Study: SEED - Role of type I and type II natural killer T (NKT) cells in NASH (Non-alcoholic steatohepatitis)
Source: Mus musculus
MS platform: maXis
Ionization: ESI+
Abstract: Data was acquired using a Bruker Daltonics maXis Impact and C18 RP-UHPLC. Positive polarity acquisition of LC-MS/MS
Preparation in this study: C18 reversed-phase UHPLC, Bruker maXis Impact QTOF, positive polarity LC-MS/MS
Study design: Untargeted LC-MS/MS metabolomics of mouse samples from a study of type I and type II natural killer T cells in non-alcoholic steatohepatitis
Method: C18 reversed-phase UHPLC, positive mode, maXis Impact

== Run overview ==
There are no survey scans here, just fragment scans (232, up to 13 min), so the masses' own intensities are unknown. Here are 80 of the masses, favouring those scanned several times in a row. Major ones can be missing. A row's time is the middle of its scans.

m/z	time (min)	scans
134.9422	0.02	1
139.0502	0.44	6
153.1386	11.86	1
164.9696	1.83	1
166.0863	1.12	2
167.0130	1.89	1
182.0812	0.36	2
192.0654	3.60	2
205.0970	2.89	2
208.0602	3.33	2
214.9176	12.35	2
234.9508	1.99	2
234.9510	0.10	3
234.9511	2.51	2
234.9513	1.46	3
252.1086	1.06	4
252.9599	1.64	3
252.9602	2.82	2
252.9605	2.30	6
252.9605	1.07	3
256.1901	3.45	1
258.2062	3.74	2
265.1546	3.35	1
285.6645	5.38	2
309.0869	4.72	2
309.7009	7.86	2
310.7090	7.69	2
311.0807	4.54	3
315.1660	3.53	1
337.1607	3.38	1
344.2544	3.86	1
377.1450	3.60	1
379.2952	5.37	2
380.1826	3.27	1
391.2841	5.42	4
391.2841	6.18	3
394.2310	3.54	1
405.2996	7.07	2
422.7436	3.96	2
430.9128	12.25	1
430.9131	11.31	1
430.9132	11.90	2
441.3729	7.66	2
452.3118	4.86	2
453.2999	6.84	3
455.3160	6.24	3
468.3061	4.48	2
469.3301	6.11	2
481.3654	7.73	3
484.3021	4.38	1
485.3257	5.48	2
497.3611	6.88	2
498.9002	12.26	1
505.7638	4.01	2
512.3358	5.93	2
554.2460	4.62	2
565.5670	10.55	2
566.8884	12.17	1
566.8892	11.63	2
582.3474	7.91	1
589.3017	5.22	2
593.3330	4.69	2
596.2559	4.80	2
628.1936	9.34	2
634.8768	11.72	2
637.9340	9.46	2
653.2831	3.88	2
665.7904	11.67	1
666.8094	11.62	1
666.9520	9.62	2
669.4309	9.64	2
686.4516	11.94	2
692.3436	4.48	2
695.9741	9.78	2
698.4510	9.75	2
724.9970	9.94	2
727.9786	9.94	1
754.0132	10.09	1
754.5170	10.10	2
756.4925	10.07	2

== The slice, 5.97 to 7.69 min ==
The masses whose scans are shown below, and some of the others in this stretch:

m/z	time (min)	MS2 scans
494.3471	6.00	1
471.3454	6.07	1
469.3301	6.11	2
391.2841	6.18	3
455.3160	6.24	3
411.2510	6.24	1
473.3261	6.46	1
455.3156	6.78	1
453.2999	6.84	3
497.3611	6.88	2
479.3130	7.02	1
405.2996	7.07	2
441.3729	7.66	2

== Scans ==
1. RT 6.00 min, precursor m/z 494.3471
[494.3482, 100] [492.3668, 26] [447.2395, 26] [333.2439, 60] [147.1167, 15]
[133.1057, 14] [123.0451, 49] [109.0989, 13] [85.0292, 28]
Best ion formula, uncertain: C28H48NO6+.

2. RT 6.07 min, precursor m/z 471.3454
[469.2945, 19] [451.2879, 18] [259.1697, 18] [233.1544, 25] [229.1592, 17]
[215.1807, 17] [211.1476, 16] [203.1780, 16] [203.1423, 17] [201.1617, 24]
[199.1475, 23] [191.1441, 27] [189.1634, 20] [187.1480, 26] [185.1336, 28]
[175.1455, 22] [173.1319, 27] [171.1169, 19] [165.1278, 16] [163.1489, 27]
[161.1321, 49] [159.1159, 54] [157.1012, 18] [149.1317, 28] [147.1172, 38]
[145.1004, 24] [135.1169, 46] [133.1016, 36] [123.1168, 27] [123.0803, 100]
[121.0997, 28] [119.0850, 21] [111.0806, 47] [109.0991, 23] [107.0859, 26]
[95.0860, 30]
Composition C30H47O4+; not identified further. (p = 1.00).
Peak formulas, by exact mass:
- 259.1697 C17H23O2+
- 233.1544 C15H21O2+
- 229.1592 C16H21O+
- 211.1476 C16H19+
- 203.1423 C14H19O+
- 199.1475 C15H19+
- 189.1634 C14H21+
- 187.1480 C14H19+
- 173.1319 C13H17+
- 171.1169 C13H15+
- 165.1278 C11H17O+
- 163.1489 C12H19+
- 161.1321 C12H17+
- 159.1159 C12H15+
- 157.1012 C12H13+
- 149.1317 C11H17+
- 147.1172 C11H15+
- 145.1004 C11H13+
- 135.1169 C10H15+
- 133.1016 C10H13+
- 123.1168 C9H15+
- 123.0803 C8H11O+
- 119.0850 C9H11+
- 111.0806 C7H11O+
- 107.0859 C8H11+
- 95.0860 C7H11+

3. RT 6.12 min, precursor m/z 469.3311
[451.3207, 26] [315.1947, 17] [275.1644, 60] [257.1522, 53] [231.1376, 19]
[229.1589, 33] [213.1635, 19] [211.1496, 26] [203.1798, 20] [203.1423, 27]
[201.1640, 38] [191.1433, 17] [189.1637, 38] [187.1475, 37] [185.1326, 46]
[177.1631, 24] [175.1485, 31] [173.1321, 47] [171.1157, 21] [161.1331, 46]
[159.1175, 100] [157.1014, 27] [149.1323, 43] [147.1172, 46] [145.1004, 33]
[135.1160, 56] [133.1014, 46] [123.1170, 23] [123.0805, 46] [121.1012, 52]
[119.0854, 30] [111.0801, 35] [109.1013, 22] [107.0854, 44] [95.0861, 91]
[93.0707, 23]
Composition C30H45O4+; not identified further. (p = 1.00).
Peak formulas, by exact mass:
- 451.3207 C30H43O3+ (loss of H2O)
- 315.1947 C20H27O3+
- 275.1644 C17H23O3+
- 231.1376 C15H19O2+
- 229.1589 C16H21O+
- 213.1635 C16H21+
- 203.1798 C15H23+
- 203.1423 C14H19O+
- 201.1640 C15H21+
- 191.1433 C13H19O+
- 189.1637 C14H21+
- 187.1475 C14H19+
- 185.1326 C14H17+
- 177.1631 C13H21+
- 175.1485 C13H19+
- 173.1321 C13H17+
- 161.1331 C12H17+
- 159.1175 C12H15+
- 157.1014 C12H13+
- 149.1323 C11H17+
- 147.1172 C11H15+
- 145.1004 C11H13+
- 135.1160 C10H15+
- 133.1014 C10H13+
- 123.1170 C9H15+
- 123.0805 C8H11O+
- 121.1012 C9H13+
- 119.0854 C9H11+
- 111.0801 C7H11O+
- 109.1013 C8H13+
- 107.0854 C8H11+
- 95.0861 C7H11+
- 93.0707 C7H9+

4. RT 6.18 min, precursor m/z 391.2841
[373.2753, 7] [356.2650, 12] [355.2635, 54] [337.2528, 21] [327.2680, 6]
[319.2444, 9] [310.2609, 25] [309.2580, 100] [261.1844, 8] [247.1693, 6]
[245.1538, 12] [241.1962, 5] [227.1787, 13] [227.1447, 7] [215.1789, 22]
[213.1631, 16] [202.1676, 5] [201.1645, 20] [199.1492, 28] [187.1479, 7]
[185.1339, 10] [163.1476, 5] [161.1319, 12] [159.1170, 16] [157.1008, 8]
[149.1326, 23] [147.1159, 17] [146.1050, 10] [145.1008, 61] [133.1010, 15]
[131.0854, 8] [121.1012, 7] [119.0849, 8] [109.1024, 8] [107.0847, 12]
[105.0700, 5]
[M+H]+ of 12-Ketolithocholic acid (C24H38O4); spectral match. CC(CCC(=O)O)C1CCC2C3CCC4CC(O)CCC4(C)C3CC(=O)C12C. (Lipids and lipid-like molecules / Steroids and steroid derivatives).
Peak formulas, by exact mass:
- 355.2635 C24H35O2+ (loss of 2 H2O)
- 337.2528 C24H33O+ (loss of 3 H2O)
- 327.2680 C23H35O+ (loss of CH2O2 + H2O)
- 309.2580 C23H33+
- 245.1538 C16H21O2+
- 227.1787 C17H23+
- 215.1789 C16H23+
- 213.1631 C16H21+
- 201.1645 C15H21+
- 187.1479 C14H19+
- 163.1476 C12H19+
- 161.1319 C12H17+
- 159.1170 C12H15+
- 157.1008 C12H13+
- 149.1326 C11H17+
- 147.1159 C11H15+
- 145.1008 C11H13+
- 133.1010 C10H13+
- 131.0854 C10H11+
- 121.1012 C9H13+
- 119.0849 C9H11+
- 107.0847 C8H11+
- 105.0700 C8H9+

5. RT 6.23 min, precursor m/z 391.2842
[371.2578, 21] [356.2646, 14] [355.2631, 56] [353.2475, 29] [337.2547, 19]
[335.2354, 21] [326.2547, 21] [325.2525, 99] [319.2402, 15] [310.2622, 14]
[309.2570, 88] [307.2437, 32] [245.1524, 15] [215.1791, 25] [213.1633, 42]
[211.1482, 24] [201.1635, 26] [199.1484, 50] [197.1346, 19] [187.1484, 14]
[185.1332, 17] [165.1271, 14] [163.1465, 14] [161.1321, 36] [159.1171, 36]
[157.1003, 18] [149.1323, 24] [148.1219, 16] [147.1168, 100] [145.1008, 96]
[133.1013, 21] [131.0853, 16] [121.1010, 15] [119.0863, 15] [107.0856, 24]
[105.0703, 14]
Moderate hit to 12-Ketolithocholic acid, CC(CCC(=O)O)C1CCC2C3CCC4CC(O)CCC4(C)C3CC(=O)C12C; C24H38O4 as [M+H]+. The formula is firmer than the structure. Belongs to Lipids and lipid-like molecules / Steroids and steroid derivatives.
Peak formulas, by exact mass:
- 355.2631 C24H35O2+ (loss of 2 H2O)
- 309.2570 C23H33+
- 215.1791 C16H23+
- 213.1633 C16H21+
- 211.1482 C16H19+
- 201.1635 C15H21+
- 199.1484 C15H19+
- 187.1484 C14H19+
- 185.1332 C14H17+
- 161.1321 C12H17+
- 159.1171 C12H15+
- 157.1003 C12H13+
- 149.1323 C11H17+
- 147.1168 C11H15+
- 145.1008 C11H13+
- 133.1013 C10H13+
- 131.0853 C10H11+
- 121.1010 C9H13+
- 119.0863 C9H11+
- 107.0856 C8H11+
- 105.0703 C8H9+

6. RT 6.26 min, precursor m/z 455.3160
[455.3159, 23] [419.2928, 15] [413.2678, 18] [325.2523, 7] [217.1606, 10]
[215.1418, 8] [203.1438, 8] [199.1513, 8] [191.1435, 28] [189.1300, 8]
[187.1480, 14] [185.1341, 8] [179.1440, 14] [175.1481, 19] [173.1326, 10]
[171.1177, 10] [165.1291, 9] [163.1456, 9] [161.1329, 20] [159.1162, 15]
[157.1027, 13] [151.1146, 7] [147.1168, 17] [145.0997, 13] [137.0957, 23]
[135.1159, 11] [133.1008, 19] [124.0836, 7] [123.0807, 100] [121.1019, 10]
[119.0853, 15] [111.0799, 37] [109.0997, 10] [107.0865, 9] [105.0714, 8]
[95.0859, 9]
Composition C29H43O4+; not identified further. (p = 0.92).
Peak formulas, by exact mass:
- 455.3159 C29H43O4+ precursor
- 419.2928 C29H39O2+ (loss of 2 H2O)
- 413.2678 C26H37O4+ (loss of C3H6)
- 325.2523 C23H33O+
- 203.1438 C14H19O+
- 191.1435 C13H19O+
- 187.1480 C14H19+
- 179.1440 C12H19O+
- 175.1481 C13H19+
- 173.1326 C13H17+
- 171.1177 C13H15+
- 161.1329 C12H17+
- 159.1162 C12H15+
- 147.1168 C11H15+
- 137.0957 C9H13O+
- 135.1159 C10H15+
- 133.1008 C10H13+
- 123.0807 C8H11O+
- 121.1019 C9H13+
- 119.0853 C9H11+
- 111.0799 C7H11O+
- 107.0865 C8H11+
- 95.0859 C7H11+

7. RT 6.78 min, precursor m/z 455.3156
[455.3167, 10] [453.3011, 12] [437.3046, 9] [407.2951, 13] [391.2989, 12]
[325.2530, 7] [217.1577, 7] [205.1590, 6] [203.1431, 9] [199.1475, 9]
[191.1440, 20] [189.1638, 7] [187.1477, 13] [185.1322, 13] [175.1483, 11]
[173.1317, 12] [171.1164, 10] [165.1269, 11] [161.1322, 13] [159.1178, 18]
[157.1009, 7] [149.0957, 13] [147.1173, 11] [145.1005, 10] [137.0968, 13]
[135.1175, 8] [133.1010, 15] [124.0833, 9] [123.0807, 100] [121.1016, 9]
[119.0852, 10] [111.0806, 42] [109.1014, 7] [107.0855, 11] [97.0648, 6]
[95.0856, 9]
C29H43O4+; most likely C29H42O4 as [M+H]+. No structure assigned. (p = 0.73).
Peak formulas, by exact mass:
- 455.3167 C29H43O4+ precursor
- 437.3046 C29H41O3+ (loss of H2O)
- 407.2951 C28H39O2+ (loss of CH4O2)
- 391.2989 C28H39O+ (loss of CH2O2 + H2O)
- 325.2530 C23H33O+
- 217.1577 C15H21O+
- 205.1590 C14H21O+
- 203.1431 C14H19O+
- 199.1475 C15H19+
- 191.1440 C13H19O+
- 189.1638 C14H21+
- 187.1477 C14H19+
- 185.1322 C14H17+
- 175.1483 C13H19+
- 173.1317 C13H17+
- 171.1164 C13H15+
- 165.1269 C11H17O+
- 161.1322 C12H17+
- 159.1178 C12H15+
- 157.1009 C12H13+
- 149.0957 C10H13O+
- 147.1173 C11H15+
- 145.1005 C11H13+
- 137.0968 C9H13O+
- 135.1175 C10H15+
- 133.1010 C10H13+
- 123.0807 C8H11O+
- 121.1016 C9H13+
- 119.0852 C9H11+
- 111.0806 C7H11O+
- 109.1014 C8H13+
- 107.0855 C8H11+
- 97.0648 C6H9O+
- 95.0856 C7H11+

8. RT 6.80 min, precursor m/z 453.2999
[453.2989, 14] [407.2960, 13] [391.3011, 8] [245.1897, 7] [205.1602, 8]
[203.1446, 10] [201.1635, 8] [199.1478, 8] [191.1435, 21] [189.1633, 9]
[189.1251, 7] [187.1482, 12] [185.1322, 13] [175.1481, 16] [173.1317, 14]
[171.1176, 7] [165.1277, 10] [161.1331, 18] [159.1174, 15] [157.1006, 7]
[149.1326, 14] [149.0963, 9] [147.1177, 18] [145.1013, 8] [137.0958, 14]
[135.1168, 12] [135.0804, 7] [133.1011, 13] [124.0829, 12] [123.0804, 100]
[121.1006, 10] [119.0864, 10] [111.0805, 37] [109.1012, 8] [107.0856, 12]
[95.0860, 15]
C29H41O4+; most likely C29H40O4 as [M+H]+. No structure assigned. (p = 0.85).
Peak formulas, by exact mass:
- 453.2989 C29H41O4+ precursor
- 407.2960 C28H39O2+ (loss of CH2O2)
- 391.3011 C28H39O+ (loss of CH2O3)
- 245.1897 C17H25O+
- 201.1635 C15H21+
- 199.1478 C15H19+
- 191.1435 C13H19O+
- 189.1633 C14H21+
- 187.1482 C14H19+
- 185.1322 C14H17+
- 175.1481 C13H19+
- 173.1317 C13H17+
- 171.1176 C13H15+
- 165.1277 C11H17O+
- 161.1331 C12H17+
- 159.1174 C12H15+
- 157.1006 C12H13+
- 149.1326 C11H17+
- 149.0963 C10H13O+
- 147.1177 C11H15+
- 145.1013 C11H13+
- 137.0958 C9H13O+
- 135.1168 C10H15+
- 135.0804 C9H11O+
- 133.1011 C10H13+
- 123.0804 C8H11O+
- 121.1006 C9H13+
- 119.0864 C9H11+
- 111.0805 C7H11O+
- 109.1012 C8H13+
- 107.0856 C8H11+
- 95.0860 C7H11+

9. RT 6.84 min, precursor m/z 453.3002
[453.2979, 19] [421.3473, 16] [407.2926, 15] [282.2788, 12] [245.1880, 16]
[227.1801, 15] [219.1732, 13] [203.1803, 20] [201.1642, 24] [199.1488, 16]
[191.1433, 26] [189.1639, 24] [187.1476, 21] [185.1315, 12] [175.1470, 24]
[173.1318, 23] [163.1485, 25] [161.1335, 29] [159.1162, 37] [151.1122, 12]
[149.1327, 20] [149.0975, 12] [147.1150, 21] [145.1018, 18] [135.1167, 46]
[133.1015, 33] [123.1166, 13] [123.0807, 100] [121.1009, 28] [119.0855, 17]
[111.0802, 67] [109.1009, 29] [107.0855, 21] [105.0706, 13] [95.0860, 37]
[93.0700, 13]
Best ion formula, uncertain: C29H41O4+. (p = 0.69).
Peak formulas, by exact mass:
- 453.2979 C29H41O4+ precursor
- 227.1801 C17H23+
- 203.1803 C15H23+
- 201.1642 C15H21+
- 199.1488 C15H19+
- 191.1433 C13H19O+
- 189.1639 C14H21+
- 187.1476 C14H19+
- 173.1318 C13H17+
- 163.1485 C12H19+
- 159.1162 C12H15+
- 151.1122 C10H15O+
- 149.1327 C11H17+
- 145.1018 C11H13+
- 135.1167 C10H15+
- 133.1015 C10H13+
- 123.1166 C9H15+
- 123.0807 C8H11O+
- 121.1009 C9H13+
- 119.0855 C9H11+
- 111.0802 C7H11O+
- 109.1009 C8H13+
- 107.0855 C8H11+
- 105.0706 C8H9+
- 95.0860 C7H11+
- 93.0700 C7H9+

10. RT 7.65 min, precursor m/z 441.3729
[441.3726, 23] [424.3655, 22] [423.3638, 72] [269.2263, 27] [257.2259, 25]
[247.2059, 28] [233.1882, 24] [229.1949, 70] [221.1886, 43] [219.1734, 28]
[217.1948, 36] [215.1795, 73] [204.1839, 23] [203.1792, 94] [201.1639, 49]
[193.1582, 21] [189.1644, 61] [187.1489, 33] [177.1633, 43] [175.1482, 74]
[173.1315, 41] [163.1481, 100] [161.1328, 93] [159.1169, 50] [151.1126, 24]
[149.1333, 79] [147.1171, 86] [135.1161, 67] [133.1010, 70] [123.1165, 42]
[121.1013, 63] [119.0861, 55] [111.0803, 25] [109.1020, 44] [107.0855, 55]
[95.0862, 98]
Composition C30H49O2+; not identified further. (p = 1.00). Class: Prenol lipids.
Peak formulas, by exact mass:
- 441.3726 C30H49O2+ precursor
- 423.3638 C30H47O+ (loss of H2O)
- 269.2263 C20H29+
- 257.2259 C19H29+
- 247.2059 C17H27O+
- 229.1949 C17H25+
- 219.1734 C15H23O+
- 217.1948 C16H25+
- 215.1795 C16H23+
- 203.1792 C15H23+
- 201.1639 C15H21+
- 193.1582 C13H21O+
- 189.1644 C14H21+
- 187.1489 C14H19+
- 177.1633 C13H21+
- 175.1482 C13H19+
- 163.1481 C12H19+
- 161.1328 C12H17+
- 159.1169 C12H15+
- 151.1126 C10H15O+
- 149.1333 C11H17+
- 147.1171 C11H15+
- 135.1161 C10H15+
- 133.1010 C10H13+
- 123.1165 C9H15+
- 121.1013 C9H13+
- 119.0861 C9H11+
- 111.0803 C7H11O+
- 109.1020 C8H13+
- 107.0855 C8H11+
- 95.0862 C7H11+

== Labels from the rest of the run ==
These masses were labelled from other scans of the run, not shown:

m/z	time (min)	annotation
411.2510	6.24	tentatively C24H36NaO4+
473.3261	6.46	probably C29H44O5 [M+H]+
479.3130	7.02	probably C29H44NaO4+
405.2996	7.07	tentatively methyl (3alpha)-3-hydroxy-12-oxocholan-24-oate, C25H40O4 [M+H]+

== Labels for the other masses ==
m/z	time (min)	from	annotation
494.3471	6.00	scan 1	tentatively C28H48NO6+
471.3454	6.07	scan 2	C30H47O4+
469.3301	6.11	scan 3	C30H45O4+
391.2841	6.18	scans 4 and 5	putatively 12-Ketolithocholic acid, C24H38O4 [M+H]+
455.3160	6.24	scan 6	C29H43O4+
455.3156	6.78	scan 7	probably C29H42O4 [M+H]+
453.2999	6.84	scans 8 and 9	probably C29H40O4 [M+H]+
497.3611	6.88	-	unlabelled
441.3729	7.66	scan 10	C30H49O2+